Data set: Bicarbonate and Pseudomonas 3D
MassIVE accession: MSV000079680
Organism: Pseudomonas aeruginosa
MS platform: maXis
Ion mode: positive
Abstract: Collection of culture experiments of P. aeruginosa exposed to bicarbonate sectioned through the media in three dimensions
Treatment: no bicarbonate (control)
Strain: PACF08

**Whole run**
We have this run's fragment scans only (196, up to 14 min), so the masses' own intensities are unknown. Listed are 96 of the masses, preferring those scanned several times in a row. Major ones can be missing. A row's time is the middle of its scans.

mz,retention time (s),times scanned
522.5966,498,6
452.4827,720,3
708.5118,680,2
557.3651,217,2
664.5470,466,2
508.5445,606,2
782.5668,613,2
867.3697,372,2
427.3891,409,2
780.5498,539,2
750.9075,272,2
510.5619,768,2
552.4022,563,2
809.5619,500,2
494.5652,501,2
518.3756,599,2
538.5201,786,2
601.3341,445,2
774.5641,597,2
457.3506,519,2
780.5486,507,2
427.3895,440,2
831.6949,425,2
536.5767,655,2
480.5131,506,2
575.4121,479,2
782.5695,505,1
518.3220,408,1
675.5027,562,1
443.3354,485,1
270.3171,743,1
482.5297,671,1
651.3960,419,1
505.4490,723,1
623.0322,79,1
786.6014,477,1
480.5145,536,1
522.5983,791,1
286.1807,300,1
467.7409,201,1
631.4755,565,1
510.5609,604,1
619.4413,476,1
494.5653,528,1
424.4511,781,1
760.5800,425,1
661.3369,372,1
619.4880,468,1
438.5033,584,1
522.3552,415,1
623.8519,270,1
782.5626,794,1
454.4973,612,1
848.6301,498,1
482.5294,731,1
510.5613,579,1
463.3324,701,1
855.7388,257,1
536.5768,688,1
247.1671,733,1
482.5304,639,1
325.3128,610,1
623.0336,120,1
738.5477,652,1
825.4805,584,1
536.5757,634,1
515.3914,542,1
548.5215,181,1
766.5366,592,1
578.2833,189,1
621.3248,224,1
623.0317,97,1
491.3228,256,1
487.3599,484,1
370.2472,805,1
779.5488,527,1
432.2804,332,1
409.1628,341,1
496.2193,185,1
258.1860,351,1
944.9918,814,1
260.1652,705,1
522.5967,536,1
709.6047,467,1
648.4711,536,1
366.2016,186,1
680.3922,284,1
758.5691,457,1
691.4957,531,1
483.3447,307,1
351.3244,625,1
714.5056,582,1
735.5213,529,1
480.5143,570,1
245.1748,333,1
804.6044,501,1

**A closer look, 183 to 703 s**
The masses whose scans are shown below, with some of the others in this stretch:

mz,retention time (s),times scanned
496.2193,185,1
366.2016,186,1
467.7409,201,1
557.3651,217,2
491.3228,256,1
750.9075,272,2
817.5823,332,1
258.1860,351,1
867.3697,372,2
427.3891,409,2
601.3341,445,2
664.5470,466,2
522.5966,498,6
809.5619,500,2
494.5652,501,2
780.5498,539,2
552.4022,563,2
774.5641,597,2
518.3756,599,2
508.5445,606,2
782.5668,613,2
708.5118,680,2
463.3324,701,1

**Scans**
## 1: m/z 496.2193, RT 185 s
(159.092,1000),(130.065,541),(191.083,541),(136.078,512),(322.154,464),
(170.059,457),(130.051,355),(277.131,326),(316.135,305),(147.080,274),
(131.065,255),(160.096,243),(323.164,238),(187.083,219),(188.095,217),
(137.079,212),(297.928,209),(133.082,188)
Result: Fragments with one fitting formula: 130.065 C9H8N+. Often a marker: 130.065 (indole methylene); isomers are possible.

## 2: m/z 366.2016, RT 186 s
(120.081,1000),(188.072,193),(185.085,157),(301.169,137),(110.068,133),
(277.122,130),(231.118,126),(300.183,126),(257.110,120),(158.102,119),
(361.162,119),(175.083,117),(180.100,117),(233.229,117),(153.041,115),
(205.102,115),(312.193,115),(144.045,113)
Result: Fragments with one fitting formula: 120.081 C8H10N+. Often a marker: 120.081 (phenylalanine immonium); isomers are possible.

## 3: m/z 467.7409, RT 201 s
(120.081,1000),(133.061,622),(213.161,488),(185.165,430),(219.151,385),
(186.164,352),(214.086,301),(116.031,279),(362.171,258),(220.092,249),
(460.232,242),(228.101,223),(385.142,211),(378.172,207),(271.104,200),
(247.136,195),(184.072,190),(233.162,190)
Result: Fragments with one fitting formula: 120.081 C8H10N+. Often a marker: 120.081 (phenylalanine immonium); isomers are possible.

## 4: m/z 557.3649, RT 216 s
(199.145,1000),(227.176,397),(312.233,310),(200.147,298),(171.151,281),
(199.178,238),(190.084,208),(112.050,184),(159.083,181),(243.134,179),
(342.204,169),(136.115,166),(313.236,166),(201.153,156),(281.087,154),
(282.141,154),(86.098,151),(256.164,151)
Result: Ion formula probably C26H49N6O7+.
Fragment ions:
112.050: C4H6N3O+
199.145: C10H19N2O2+
227.176: C12H23N2O2+
256.164: C12H22N3O3+
281.087: C11H13N4O5+
282.141: C8H20N5O6+
342.204: C16H28N3O5+

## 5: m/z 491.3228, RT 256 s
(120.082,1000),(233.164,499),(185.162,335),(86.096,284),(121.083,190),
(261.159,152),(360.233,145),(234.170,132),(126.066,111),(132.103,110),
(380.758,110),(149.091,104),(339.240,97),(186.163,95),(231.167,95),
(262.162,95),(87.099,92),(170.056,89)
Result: Ion formula probably C26H43N4O5+.

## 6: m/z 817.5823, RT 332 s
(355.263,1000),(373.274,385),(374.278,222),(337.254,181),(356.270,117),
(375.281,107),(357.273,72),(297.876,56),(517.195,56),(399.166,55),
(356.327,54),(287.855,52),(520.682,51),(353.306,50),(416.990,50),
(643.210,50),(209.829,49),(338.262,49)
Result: Ion formula C48H81O10+; adduct and structure open.
Fragment ions:
337.254: C24H33O+
353.306: C22H41O3+
355.263: C24H35O2+
356.270: C24H36O2+•
373.274: C24H37O3+
399.166: C19H27O9+

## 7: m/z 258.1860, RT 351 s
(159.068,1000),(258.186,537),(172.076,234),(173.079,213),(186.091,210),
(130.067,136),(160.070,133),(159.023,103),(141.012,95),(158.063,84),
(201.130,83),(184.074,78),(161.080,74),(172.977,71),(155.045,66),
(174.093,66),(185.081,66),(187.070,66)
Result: C17H24NO+; most likely C17H23NO as [M+H]+. No structure assigned.
Fragment ions:
159.068: C10H9NO+•
172.076: C11H10NO+
186.091: C12H12NO+
258.186: C17H24NO+ precursor

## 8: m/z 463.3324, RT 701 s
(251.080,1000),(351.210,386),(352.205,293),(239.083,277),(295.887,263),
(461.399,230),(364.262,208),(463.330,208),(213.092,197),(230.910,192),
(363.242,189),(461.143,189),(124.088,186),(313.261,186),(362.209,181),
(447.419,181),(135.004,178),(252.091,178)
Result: Ion formula probably C30H43N2O2+.

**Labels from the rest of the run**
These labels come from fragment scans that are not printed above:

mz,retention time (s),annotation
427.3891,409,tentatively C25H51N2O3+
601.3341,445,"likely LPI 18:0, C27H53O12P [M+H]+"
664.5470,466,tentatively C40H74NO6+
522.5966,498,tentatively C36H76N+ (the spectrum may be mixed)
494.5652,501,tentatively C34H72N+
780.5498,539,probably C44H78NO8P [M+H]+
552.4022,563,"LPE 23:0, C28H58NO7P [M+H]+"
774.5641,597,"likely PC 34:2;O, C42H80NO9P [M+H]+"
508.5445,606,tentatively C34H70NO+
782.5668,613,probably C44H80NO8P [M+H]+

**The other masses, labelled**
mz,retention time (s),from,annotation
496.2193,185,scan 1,unknown
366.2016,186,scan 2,unknown
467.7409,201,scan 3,unknown
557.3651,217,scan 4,tentatively C26H49N6O7+
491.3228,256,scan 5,tentatively C26H43N4O5+
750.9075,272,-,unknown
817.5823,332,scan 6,C48H81O10+
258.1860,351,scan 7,probably C17H23NO [M+H]+
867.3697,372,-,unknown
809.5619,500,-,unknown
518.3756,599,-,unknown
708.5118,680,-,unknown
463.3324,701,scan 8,tentatively C30H43N2O2+